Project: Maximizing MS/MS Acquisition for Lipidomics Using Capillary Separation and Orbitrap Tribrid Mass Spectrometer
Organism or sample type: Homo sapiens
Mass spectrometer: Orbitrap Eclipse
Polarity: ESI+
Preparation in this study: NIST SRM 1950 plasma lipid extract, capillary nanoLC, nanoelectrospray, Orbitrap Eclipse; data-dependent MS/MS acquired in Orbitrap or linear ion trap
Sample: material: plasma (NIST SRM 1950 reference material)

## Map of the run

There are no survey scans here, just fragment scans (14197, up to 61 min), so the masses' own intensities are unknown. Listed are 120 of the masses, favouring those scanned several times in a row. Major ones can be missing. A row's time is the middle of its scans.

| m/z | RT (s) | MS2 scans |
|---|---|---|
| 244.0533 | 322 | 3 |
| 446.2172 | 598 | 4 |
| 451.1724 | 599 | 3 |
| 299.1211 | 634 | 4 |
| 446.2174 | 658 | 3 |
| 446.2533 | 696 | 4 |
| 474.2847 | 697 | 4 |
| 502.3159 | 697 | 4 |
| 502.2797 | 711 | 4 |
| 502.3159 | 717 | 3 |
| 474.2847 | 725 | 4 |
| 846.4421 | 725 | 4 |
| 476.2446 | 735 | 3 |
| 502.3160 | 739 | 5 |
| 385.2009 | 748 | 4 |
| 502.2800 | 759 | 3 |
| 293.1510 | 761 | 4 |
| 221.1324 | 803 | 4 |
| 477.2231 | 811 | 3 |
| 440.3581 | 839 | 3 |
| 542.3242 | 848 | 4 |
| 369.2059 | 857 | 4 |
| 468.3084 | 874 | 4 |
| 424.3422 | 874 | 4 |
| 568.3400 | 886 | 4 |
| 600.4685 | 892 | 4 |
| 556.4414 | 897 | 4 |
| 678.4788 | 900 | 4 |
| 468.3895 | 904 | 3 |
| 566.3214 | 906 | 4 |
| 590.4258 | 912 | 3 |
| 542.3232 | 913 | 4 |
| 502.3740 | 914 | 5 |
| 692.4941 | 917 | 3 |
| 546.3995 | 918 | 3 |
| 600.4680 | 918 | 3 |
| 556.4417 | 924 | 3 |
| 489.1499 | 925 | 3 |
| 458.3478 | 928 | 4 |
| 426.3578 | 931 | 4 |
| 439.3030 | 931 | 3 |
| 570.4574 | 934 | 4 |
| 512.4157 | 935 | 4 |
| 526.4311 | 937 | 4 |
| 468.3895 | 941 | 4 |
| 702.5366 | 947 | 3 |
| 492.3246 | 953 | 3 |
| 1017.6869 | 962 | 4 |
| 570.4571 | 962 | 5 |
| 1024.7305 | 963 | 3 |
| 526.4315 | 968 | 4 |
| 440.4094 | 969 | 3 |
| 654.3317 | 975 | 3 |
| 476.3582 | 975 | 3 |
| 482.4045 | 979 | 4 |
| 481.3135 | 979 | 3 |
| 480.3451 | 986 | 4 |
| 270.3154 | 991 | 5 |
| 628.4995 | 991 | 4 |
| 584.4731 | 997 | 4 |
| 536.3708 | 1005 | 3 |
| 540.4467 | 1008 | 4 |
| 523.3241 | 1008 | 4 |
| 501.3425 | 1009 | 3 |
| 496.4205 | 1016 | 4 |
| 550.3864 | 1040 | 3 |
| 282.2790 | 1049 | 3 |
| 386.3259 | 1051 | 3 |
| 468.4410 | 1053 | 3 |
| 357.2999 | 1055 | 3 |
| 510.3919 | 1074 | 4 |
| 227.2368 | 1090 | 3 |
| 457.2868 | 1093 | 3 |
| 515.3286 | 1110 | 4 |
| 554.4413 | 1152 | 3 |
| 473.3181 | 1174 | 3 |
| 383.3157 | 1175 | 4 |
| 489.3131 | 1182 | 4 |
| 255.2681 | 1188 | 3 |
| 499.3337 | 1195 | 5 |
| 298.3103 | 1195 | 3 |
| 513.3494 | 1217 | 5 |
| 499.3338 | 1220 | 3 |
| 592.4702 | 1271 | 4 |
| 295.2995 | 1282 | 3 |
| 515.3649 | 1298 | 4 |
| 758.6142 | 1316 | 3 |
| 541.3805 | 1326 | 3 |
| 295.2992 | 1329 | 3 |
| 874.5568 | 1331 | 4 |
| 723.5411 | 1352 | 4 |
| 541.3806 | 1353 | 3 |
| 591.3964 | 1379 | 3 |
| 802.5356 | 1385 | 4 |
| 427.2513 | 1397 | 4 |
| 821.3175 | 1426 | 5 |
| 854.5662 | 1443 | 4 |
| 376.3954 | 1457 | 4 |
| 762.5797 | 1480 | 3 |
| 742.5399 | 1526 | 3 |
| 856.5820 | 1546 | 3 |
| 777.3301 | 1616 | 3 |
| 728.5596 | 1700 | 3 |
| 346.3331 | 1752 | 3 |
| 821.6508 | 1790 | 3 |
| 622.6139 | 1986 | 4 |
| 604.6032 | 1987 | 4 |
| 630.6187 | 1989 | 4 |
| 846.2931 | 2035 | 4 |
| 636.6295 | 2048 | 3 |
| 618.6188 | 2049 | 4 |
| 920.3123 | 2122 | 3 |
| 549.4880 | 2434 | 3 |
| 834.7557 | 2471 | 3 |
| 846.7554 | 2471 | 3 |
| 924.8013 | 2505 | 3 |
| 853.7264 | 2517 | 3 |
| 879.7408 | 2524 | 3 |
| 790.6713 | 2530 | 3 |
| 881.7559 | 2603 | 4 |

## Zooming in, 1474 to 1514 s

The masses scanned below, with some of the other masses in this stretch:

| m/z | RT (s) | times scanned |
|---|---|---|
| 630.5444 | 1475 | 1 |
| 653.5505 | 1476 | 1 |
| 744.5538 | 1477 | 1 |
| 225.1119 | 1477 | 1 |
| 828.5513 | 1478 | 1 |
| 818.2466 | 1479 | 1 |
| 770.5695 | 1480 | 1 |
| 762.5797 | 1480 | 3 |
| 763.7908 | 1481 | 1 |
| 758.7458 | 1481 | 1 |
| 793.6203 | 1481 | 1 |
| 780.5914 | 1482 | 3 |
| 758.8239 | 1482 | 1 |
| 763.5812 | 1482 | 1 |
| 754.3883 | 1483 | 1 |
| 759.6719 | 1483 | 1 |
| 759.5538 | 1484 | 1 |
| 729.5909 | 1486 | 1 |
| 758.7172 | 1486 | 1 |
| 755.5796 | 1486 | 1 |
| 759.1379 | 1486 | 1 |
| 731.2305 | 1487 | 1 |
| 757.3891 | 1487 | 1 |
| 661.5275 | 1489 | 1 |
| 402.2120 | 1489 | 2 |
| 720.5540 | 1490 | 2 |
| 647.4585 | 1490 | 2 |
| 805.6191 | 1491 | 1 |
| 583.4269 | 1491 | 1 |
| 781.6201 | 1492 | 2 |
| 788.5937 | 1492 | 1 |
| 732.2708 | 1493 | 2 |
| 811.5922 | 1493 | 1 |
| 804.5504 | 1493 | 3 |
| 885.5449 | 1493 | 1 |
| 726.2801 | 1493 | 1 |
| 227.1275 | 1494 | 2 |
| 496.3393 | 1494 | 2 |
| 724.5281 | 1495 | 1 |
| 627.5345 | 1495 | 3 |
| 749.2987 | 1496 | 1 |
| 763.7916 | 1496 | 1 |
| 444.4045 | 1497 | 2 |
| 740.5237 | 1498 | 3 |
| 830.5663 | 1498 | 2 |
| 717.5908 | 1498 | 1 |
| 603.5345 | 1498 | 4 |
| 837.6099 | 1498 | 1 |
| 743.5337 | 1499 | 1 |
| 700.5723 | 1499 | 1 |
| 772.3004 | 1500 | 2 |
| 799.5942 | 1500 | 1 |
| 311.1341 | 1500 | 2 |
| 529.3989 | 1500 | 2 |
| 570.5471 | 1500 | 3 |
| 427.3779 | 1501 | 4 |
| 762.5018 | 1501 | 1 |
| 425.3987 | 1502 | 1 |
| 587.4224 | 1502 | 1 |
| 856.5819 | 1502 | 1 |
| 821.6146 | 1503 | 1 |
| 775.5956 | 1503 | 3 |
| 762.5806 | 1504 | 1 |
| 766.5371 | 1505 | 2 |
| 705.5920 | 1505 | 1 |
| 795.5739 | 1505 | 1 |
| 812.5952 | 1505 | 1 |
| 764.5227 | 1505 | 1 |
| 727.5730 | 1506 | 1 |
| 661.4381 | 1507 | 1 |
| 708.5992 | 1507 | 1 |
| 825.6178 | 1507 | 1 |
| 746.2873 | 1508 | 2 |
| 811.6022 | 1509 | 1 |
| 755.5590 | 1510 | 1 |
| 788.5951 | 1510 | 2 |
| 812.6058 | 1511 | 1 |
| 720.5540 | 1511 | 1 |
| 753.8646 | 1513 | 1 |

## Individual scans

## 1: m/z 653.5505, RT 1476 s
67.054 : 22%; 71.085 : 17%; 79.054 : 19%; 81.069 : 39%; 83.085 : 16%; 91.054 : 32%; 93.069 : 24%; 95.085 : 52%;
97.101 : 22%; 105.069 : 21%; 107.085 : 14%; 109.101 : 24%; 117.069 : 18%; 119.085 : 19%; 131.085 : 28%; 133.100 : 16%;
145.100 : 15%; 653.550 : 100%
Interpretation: Ion formula probably C43H73O4+. Confidence 0.88. Likely class: Glycerolipids.
Fragment ions: m/z 653.550 C43H73O4+ (precursor); m/z 145.100 C11H13+; m/z 133.100 C10H13+; m/z 131.085 C10H11+; m/z 119.085 C9H11+; m/z 117.069 C9H9+; m/z 109.101 C8H13+; m/z 107.085 C8H11+; m/z 105.069 C8H9+; m/z 97.101 C7H13+; m/z 95.085 C7H11+; m/z 93.069 C7H9+; m/z 91.054 C7H7+; m/z 83.085 C6H11+; m/z 81.069 C6H9+; m/z 79.054 C6H7+; m/z 71.085 C5H11+; m/z 67.054 C5H7+

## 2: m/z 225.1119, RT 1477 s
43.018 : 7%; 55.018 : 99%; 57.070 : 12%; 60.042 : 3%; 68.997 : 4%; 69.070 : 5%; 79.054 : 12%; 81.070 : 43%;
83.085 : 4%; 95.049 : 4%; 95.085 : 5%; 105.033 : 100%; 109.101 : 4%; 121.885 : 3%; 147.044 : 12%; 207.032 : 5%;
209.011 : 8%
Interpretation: Ion C12H17O4+, likely [M+H]+ of C12H16O4; structure open. Confidence 0.92.
Fragment ions: m/z 147.044 C9H7O2+; m/z 105.033 C7H5O+ loss of C5H12O3; m/z 95.085 C7H11+ loss of C5H6O4; m/z 95.049 C6H7O+ loss of C6H10O3; m/z 83.085 C6H11+ loss of C6H6O4; m/z 81.070 C6H9+ loss of C6H8O4; m/z 79.054 C6H7+ loss of C6H10O4; m/z 69.070 C5H9+ loss of C7H8O4; m/z 68.997 C3HO2+ loss of C9H16O2; m/z 57.070 C4H9+ loss of C8H8O4; m/z 55.018 C3H3O+ loss of C9H14O3; m/z 43.018 C2H3O+ loss of C10H14O3
Ranked candidates for C12H16O4 [M+H]+: (2-prop-2-enoyloxycyclohexyl) prop-2-enoate, C=CC(=O)OC1CCCCC1OC(=O)C=C, p=0.08; (4-prop-2-enoyloxycyclohexyl) prop-2-enoate, C=CC(=O)OC1CCC(OC(=O)C=C)CC1, p=0.08; (3-prop-2-enoyloxycyclohexyl) prop-2-enoate, C=CC(=O)OC1CCCC(OC(=O)C=C)C1, p=0.03; other, p=0.81

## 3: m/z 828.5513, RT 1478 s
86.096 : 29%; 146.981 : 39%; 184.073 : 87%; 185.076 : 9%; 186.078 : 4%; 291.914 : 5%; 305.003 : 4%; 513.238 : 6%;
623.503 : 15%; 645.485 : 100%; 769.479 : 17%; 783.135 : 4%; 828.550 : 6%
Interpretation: Tentatively the lipid PC 38:6 (C46H80NO8P, [M+Na]+). Confidence 0.65.
Fragment ions: m/z 828.550 C46H80NNaO8P+ (precursor); m/z 623.503 C41H67O4+; m/z 146.981 C2H5NaO4P+; m/z 86.096 C5H12N+

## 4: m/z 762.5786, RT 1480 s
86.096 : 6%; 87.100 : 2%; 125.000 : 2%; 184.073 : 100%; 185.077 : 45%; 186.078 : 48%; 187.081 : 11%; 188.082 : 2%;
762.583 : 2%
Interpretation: Ion formula probably C45H81NO6P+. Another ion of the same compound would help confirm this.

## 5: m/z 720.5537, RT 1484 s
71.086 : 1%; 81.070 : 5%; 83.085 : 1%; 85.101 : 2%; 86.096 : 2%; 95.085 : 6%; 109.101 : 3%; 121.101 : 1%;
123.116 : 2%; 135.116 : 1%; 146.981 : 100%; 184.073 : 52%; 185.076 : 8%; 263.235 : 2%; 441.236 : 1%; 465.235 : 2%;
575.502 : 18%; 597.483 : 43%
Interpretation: Ion formula probably C39H79NO8P+. Confidence 0.71. Likely class: Glycerophospholipids.
Fragment ions: m/z 597.483 C32H70O7P+ loss of C7H9NO; m/z 575.502 C37H67O4+; m/z 184.073 C5H15NO4P+; m/z 95.085 C7H11+; m/z 81.070 C6H9+

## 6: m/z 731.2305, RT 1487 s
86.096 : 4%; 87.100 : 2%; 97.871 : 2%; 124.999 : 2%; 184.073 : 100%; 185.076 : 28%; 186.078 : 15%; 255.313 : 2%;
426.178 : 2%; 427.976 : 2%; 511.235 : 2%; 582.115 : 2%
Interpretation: Tentative formulas, best first: C34H39N2O16+, score 0.18. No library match.

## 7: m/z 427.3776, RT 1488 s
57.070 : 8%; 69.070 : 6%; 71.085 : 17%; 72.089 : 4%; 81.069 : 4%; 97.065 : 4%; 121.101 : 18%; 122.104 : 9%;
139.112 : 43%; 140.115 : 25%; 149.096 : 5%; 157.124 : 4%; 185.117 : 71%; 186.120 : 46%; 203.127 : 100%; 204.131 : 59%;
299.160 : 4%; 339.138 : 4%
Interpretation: Ion C26H51O4+, likely [M+H]+ of C26H50O4; structure open. Confidence 0.99. Likely class: Fatty Acyls.
Fragment ions: m/z 203.127 C10H19O4+; m/z 185.117 C10H17O3+; m/z 149.096 C10H13O+; m/z 139.112 C9H15O+; m/z 121.101 C9H13+; m/z 71.085 C5H11+; m/z 69.070 C5H9+; m/z 57.070 C4H9+
Ranked candidates for C26H50O4 [M+H]+: bis (2ethylhexyl) sebacate, CCCCC(CC)COC(=O)CCCCCCCCC(=O)OCC(CC)CCCC, p=0.10; Dioctyl sebacate, CCCCCCCCOC(=O)CCCCCCCCC(=O)OCCCCCCCC, p=0.10; bis(6-methylheptyl) decanedioate, CC(C)CCCCCOC(=O)CCCCCCCCC(=O)OCCCCCC(C)C, p=0.03; other, p=0.77

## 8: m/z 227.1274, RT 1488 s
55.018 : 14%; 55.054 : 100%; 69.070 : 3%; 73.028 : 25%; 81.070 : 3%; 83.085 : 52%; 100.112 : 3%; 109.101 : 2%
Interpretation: Ion C12H19O4+, likely [M+H]+ of C12H18O4; structure open. Confidence 0.99.
Fragment ions: m/z 83.085 C6H11+ loss of C6H8O4; m/z 73.028 C3H5O2+ loss of C9H14O2; m/z 55.054 C4H7+ loss of C8H12O4; m/z 55.018 C3H3O+ loss of C9H16O3
Ranked candidates for C12H18O4 [M+H]+: 1,6-Bis(acryloyloxy)hexane, C=CC(=O)OCCCCCCOC(=O)C=C, p=0.49; (3-methyl-5-prop-2-enoyloxypentyl) prop-2-enoate, C=CC(=O)OCCC(C)CCOC(=O)C=C, p=0.07; 2-prop-2-enoyloxyhexyl prop-2-enoate, C=CC(=O)OCC(CCCC)OC(=O)C=C, p=0.04; 5-prop-2-enoyloxyhexyl prop-2-enoate, C=CC(=O)OCCCCC(C)OC(=O)C=C, p=0.04; other, p=0.36

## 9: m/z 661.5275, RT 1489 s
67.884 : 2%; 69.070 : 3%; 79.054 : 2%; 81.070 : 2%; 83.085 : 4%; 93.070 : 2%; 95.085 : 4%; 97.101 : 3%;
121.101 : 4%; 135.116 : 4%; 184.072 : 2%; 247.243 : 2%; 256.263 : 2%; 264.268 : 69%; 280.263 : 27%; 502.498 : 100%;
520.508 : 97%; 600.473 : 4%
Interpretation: Probably PE-Cer 34:1;O2, C36H73N2O6P, as [M+H]+. Confidence 0.83.
Fragment ions: m/z 520.508 C34H66NO2+ loss of C2H8NO4P; m/z 502.498 C34H64NO+; m/z 280.263 C18H34NO+; m/z 264.268 C18H34N+; m/z 121.101 C9H13+

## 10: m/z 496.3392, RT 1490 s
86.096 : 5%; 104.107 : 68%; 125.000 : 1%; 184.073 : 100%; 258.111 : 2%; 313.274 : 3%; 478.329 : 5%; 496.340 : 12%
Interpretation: Level 3: LPC 16:0 | C24H50NO7P | [M+H]+.
Fragment ions: m/z 496.340 C24H51NO7P+ (precursor); m/z 478.329 C24H49NO6P+ loss of H2O; m/z 184.073 C5H15NO4P+; m/z 104.107 C5H14NO+; m/z 86.096 C5H12N+

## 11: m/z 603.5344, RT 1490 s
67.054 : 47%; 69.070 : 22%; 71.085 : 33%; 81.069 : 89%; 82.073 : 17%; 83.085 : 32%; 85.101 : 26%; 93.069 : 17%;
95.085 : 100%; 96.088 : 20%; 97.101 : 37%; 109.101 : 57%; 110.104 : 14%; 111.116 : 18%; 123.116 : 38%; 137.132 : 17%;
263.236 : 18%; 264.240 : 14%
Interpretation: Ion formula C39H71O4+; adduct and structure open. Confidence 0.99. Likely class: Glycerolipids.
Fragment ions: m/z 263.236 C18H31O+; m/z 137.132 C10H17+; m/z 123.116 C9H15+; m/z 111.116 C8H15+; m/z 109.101 C8H13+; m/z 97.101 C7H13+; m/z 95.085 C7H11+; m/z 93.069 C7H9+; m/z 85.101 C6H13+; m/z 83.085 C6H11+; m/z 81.069 C6H9+; m/z 71.085 C5H11+; m/z 69.070 C5H9+; m/z 67.054 C5H7+

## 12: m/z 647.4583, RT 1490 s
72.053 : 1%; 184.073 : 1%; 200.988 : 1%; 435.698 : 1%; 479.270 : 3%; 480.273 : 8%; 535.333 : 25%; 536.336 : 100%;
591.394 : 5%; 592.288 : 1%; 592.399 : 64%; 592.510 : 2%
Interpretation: Ion formula probably C42H64O3P+. This scan alone may not settle the call. Much of the strong signal is not assigned to this ion.

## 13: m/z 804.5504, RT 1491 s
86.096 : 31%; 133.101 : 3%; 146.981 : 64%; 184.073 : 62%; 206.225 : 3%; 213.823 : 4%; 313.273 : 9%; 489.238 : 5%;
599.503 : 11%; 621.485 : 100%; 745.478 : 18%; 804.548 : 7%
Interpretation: Ion C44H80NNaO8P+, likely [M+Na]+ of C44H80NO8P; structure open. Confidence 0.92. Likely class: Glycerophospholipids.
Fragment ions: m/z 804.548 C44H80NNaO8P+ (precursor); m/z 745.478 C41H71NaO8P+ loss of C3H9N; m/z 599.503 C39H67O4+; m/z 489.238 C25H39NaO6P+; m/z 313.273 C19H37O3+; m/z 146.981 C2H5NaO4P+; m/z 86.096 C5H12N+

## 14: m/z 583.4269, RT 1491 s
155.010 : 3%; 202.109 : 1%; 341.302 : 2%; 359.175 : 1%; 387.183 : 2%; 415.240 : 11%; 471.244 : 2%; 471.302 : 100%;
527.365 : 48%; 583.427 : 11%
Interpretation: Ion C37H60O3P+, likely [M+H]+ of C37H59O3P; structure open. Confidence 0.83. Likely class: Benzene and substituted derivatives.
Fragment ions: m/z 583.427 C37H60O3P+ (precursor); m/z 527.365 C33H52O3P+ loss of C4H8; m/z 471.302 C29H44O3P+ loss of C8H16; m/z 415.240 C25H36O3P+ loss of C12H24
Ranked candidates for C37H59O3P [M+H]+: CCCCC(CC)COP1Oc2c(cc(C(C)(C)C)cc2C(C)(C)C)Cc2cc(C(C)(C)C)cc(C(C)(C)C)c2O1, p=0.09; CCCCCCCCOP1Oc2c(cc(C(C)(C)C)cc2C(C)(C)C)Cc2cc(C(C)(C)C)cc(C(C)(C)C)c2O1, p=0.09; CCCCCCCCOc1c(C(C)(C)C)cc(C(C)(C)C)c2c1Cc1cc(C(C)(C)C)cc(C(C)(C)C)c1OPO2, p=0.03; other, p=0.79

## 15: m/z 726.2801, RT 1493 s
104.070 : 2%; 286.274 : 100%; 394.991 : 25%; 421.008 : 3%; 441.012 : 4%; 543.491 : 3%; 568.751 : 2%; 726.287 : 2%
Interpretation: Tentative formulas, best first: C30H48NO19+, score 0.18; C28H49NNaO19+, score 0.17. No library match.

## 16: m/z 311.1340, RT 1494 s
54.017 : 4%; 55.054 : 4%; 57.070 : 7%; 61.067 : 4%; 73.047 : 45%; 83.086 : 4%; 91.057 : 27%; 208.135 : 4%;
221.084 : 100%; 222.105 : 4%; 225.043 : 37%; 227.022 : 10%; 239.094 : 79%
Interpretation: Likely siloxane background ion. Confidence 0.95.

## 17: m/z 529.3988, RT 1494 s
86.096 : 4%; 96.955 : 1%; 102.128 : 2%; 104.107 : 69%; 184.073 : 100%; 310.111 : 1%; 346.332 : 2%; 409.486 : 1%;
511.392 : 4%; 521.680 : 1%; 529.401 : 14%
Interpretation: Tentative formulas, best first: C32H53N2O4+, score 0.52. Assuming C32H53N2O4+: assigned ions: 104.107 C5H14NO+, 86.096 C5H12N+. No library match.

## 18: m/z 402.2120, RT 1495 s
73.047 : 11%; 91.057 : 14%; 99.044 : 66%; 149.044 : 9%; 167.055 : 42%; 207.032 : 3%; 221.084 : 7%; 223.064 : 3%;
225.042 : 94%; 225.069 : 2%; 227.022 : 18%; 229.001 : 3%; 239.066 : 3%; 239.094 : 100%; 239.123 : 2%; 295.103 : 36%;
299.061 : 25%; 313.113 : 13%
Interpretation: Likely siloxane background ion. Confidence 0.95.

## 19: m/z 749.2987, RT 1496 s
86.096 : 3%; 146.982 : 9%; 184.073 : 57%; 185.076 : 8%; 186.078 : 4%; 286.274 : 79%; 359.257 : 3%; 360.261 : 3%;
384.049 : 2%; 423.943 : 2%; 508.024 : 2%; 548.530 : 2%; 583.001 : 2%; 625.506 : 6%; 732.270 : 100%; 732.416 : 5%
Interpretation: Neutral losses: NH3 to 732.270. Tentative formulas, best first: C36H46N4NaO12+, score 0.24. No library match.

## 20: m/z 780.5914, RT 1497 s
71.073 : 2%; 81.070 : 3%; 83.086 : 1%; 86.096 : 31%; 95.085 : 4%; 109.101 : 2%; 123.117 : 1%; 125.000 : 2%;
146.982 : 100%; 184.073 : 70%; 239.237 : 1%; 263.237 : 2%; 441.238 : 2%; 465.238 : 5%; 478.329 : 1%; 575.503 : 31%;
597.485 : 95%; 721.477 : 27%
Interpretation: Ion formula probably C45H83NO7P+. Confidence 0.81.
Fragment ions: m/z 575.503 C37H67O4+; m/z 184.073 C5H15NO4P+; m/z 95.085 C7H11+; m/z 86.096 C5H12N+

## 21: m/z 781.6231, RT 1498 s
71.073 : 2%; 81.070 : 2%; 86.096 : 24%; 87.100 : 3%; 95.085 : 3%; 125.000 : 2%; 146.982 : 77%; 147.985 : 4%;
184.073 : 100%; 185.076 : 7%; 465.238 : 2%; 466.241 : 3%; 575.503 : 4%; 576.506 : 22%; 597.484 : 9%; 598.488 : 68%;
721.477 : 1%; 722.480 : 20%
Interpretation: Lipid SM 40:4;O2 (C45H85N2O6P, [M+H]+); chains and positions are not fixed.

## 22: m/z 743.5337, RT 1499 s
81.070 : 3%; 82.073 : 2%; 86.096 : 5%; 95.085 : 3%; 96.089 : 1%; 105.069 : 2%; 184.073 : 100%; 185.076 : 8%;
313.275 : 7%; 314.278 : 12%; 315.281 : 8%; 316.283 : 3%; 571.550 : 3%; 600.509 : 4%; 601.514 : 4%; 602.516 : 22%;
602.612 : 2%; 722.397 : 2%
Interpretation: Tentative formulas, best first: C40H76N2O8P+, score 0.49. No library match.

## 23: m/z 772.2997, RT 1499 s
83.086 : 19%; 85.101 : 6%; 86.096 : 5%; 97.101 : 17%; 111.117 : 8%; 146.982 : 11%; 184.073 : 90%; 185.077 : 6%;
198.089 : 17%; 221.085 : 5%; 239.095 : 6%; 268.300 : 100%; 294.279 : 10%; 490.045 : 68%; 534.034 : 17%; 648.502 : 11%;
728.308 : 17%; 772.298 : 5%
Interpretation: Neutral losses: CO2 to 728.308. Low-mass fragments fit 111.117 C8H15+, 97.101 C7H13+, 86.096 C5H12N+, 85.101 C6H13+, 83.086 C6H11+. Formula: undetermined. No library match.

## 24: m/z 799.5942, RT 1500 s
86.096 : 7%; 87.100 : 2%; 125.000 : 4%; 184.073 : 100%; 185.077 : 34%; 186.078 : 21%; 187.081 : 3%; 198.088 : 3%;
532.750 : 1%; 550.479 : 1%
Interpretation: Tentatively the lipid PC 36:4 (C44H80NO8P, [M+NH4]+). Another ion of the same compound would help confirm this. Confidence 0.55.
Fragment ions: m/z 184.073 C5H15NO4P+; m/z 86.096 C5H12N+

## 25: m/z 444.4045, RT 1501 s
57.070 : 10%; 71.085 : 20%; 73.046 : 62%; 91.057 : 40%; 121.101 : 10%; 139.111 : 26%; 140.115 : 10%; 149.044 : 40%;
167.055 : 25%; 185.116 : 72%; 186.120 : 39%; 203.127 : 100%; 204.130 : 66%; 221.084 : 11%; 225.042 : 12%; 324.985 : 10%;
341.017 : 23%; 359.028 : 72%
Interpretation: Ion C26H54NO4+, likely [M+NH4]+ of C26H50O4; structure open. Much of the strong signal is not assigned to this ion.

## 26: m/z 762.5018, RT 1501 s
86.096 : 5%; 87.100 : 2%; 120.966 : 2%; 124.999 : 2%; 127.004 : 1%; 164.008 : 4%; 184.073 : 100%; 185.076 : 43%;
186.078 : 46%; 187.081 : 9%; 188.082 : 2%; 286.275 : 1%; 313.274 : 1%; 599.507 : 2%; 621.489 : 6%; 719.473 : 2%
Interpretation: Ion formula probably C41H74NNaO8P+. Confidence 0.78. Likely class: Glycerophospholipids.
Fragment ions: m/z 164.008 C2H8NNaO4P+; m/z 86.096 C5H12N+

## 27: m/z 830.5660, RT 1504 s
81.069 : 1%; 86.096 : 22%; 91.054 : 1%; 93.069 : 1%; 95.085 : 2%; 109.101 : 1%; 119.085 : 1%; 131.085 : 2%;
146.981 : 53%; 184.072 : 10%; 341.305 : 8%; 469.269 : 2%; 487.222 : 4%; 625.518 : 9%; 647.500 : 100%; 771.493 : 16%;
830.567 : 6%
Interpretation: Ion C46H82NNaO8P+, likely [M+Na]+ of C46H82NO8P; structure open. Confidence 0.76. Likely class: Glycerophospholipids.
Fragment ions: m/z 830.567 C46H82NNaO8P+ (precursor); m/z 771.493 C43H73NaO8P+ loss of C3H9N; m/z 625.518 C41H69O4+; m/z 487.222 C25H37NaO6P+; m/z 341.305 C21H41O3+; m/z 146.981 C2H5NaO4P+; m/z 86.096 C5H12N+

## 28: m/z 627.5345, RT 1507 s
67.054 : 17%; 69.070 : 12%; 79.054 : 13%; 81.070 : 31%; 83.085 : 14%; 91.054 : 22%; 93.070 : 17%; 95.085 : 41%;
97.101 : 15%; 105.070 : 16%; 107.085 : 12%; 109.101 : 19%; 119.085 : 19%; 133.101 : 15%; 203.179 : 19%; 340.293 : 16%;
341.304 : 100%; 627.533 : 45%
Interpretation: Ion formula probably C41H71O4+.
Fragment ions: m/z 627.533 C41H71O4+ (precursor); m/z 341.304 C21H41O3+; m/z 203.179 C15H23+; m/z 133.101 C10H13+; m/z 119.085 C9H11+; m/z 109.101 C8H13+; m/z 107.085 C8H11+; m/z 105.070 C8H9+; m/z 97.101 C7H13+; m/z 95.085 C7H11+; m/z 93.070 C7H9+; m/z 91.054 C7H7+; m/z 83.085 C6H11+; m/z 81.070 C6H9+; m/z 79.054 C6H7+; m/z 69.070 C5H9+; m/z 67.054 C5H7+

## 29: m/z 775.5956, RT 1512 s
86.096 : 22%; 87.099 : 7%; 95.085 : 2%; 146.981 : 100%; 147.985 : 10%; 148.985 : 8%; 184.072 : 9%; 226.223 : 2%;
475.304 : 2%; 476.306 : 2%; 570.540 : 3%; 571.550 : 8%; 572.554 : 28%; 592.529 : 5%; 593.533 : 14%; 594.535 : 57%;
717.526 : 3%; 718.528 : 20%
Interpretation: Ion formula probably C42H84N2O8P+. This scan alone may not settle the call.

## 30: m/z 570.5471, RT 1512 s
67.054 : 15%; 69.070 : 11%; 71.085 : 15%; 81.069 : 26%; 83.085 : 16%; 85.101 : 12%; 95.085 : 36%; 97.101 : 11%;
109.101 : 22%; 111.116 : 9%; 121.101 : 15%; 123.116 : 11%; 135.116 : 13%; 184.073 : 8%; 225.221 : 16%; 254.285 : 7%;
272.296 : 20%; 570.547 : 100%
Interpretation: Tentative formulas, best first: C35H72NO4+, score 0.59. Assuming C35H72NO4+: assigned ions: 225.221 C15H29O+, 135.116 C10H15+, 123.116 C9H15+, 121.101 C9H13+, 111.116 C8H15+, 109.101 C8H13+, 97.101 C7H13+, 95.085 C7H11+, 85.101 C6H13+, 83.085 C6H11+, 81.069 C6H9+, 71.085 C5H11+, 69.070 C5H9+, 67.054 C5H7+. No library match.

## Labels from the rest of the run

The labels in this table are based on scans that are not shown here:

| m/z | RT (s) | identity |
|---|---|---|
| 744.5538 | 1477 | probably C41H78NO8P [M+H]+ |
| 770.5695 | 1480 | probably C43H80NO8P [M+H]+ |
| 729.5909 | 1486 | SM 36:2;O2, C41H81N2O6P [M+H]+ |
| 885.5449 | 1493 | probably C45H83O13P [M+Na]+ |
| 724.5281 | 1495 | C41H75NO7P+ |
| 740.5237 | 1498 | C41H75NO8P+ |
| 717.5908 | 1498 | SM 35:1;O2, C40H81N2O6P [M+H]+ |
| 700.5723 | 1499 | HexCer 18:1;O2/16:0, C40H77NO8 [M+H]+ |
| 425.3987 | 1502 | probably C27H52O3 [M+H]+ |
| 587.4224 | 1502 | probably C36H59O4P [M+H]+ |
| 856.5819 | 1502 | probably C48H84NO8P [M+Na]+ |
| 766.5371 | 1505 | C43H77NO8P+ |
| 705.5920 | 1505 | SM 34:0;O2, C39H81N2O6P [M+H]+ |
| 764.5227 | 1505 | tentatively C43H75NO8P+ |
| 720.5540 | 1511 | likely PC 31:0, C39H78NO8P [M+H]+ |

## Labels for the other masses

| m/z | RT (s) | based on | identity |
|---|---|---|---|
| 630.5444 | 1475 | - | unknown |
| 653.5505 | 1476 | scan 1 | tentatively C43H73O4+ |
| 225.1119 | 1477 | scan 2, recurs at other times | probably C12H16O4 [M+H]+ (perhaps background, or a peak's tail) |
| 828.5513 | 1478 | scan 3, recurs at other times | tentatively PC 38:6, C46H80NO8P [M+Na]+ (perhaps background, or a peak's tail) |
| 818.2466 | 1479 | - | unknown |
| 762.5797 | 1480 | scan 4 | tentatively C45H81NO6P+ |
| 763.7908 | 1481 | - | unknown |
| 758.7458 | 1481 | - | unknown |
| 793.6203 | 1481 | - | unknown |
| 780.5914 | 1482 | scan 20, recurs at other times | tentatively C45H83NO7P+ (perhaps background, or a peak's tail) |
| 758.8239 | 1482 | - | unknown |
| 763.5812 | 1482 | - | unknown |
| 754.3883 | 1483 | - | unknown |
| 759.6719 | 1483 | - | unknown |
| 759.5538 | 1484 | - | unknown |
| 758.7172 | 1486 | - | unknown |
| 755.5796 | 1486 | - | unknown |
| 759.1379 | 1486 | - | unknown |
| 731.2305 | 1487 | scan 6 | unknown |
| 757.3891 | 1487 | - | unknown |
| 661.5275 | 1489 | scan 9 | likely PE-Cer 34:1;O2, C36H73N2O6P [M+H]+ |
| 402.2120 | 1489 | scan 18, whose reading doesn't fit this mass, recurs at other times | unknown (perhaps background, or a peak's tail) |
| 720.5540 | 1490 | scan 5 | tentatively C39H79NO8P+ |
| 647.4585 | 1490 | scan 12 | tentatively C42H64O3P+ (the spectrum may be mixed) |
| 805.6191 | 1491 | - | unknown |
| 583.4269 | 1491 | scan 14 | probably C37H59O3P [M+H]+ |
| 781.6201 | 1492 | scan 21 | likely SM 40:4;O2, C45H85N2O6P [M+H]+ |
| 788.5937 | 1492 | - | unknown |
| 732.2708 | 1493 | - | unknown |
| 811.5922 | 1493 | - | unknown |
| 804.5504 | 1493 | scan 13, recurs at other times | probably C44H80NO8P [M+Na]+ (perhaps background, or a peak's tail) |
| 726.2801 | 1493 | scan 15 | unknown |
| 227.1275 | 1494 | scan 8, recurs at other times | probably C12H18O4 [M+H]+ (perhaps background, or a peak's tail) |
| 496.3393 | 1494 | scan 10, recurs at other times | LPC 16:0, C24H50NO7P [M+H]+ (perhaps background, or a peak's tail) |
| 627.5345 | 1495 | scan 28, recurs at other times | tentatively C41H71O4+ (perhaps background, or a peak's tail) |
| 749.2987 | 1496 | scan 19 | unknown |
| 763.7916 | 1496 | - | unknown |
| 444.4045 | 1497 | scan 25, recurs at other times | probably C26H50O4 [M+NH4]+ (the spectrum may be mixed) (perhaps background, or a peak's tail) |
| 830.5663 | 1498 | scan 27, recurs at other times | probably C46H82NO8P [M+Na]+ (perhaps background, or a peak's tail) |
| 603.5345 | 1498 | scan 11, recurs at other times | C39H71O4+ (perhaps background, or a peak's tail) |
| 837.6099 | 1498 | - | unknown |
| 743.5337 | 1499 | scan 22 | unknown |
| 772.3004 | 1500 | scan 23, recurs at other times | unknown (perhaps background, or a peak's tail) |
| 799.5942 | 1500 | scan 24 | tentatively PC 36:4, C44H80NO8P [M+NH4]+ |
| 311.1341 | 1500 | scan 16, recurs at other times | probably a siloxane background ion (perhaps background, or a peak's tail) |
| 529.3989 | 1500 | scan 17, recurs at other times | unknown (perhaps background, or a peak's tail) |
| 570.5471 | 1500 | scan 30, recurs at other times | unknown (perhaps background, or a peak's tail) |
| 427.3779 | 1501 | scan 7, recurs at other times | probably C26H50O4 [M+H]+ (perhaps background, or a peak's tail) |
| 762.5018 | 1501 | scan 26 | tentatively C41H74NNaO8P+ |
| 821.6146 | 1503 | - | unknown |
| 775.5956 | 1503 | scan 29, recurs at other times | tentatively C42H84N2O8P+ (perhaps background, or a peak's tail) |
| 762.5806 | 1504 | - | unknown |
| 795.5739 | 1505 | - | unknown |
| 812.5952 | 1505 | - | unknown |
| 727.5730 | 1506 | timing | probably [M+Na]+ of the molecule that gives 705.5920 (SM 34:0;O2) |
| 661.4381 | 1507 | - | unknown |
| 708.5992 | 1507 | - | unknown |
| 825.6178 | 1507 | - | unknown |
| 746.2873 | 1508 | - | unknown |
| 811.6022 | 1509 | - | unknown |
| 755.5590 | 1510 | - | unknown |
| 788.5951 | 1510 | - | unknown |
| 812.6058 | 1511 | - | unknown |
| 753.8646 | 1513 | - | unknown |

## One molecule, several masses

- At 1505 s, 2 masses probably come from one molecule, SM 34:0;O2 (C39H81N2O6P): 705.5920 [M+H]+ and 727.5730 [M+Na]+.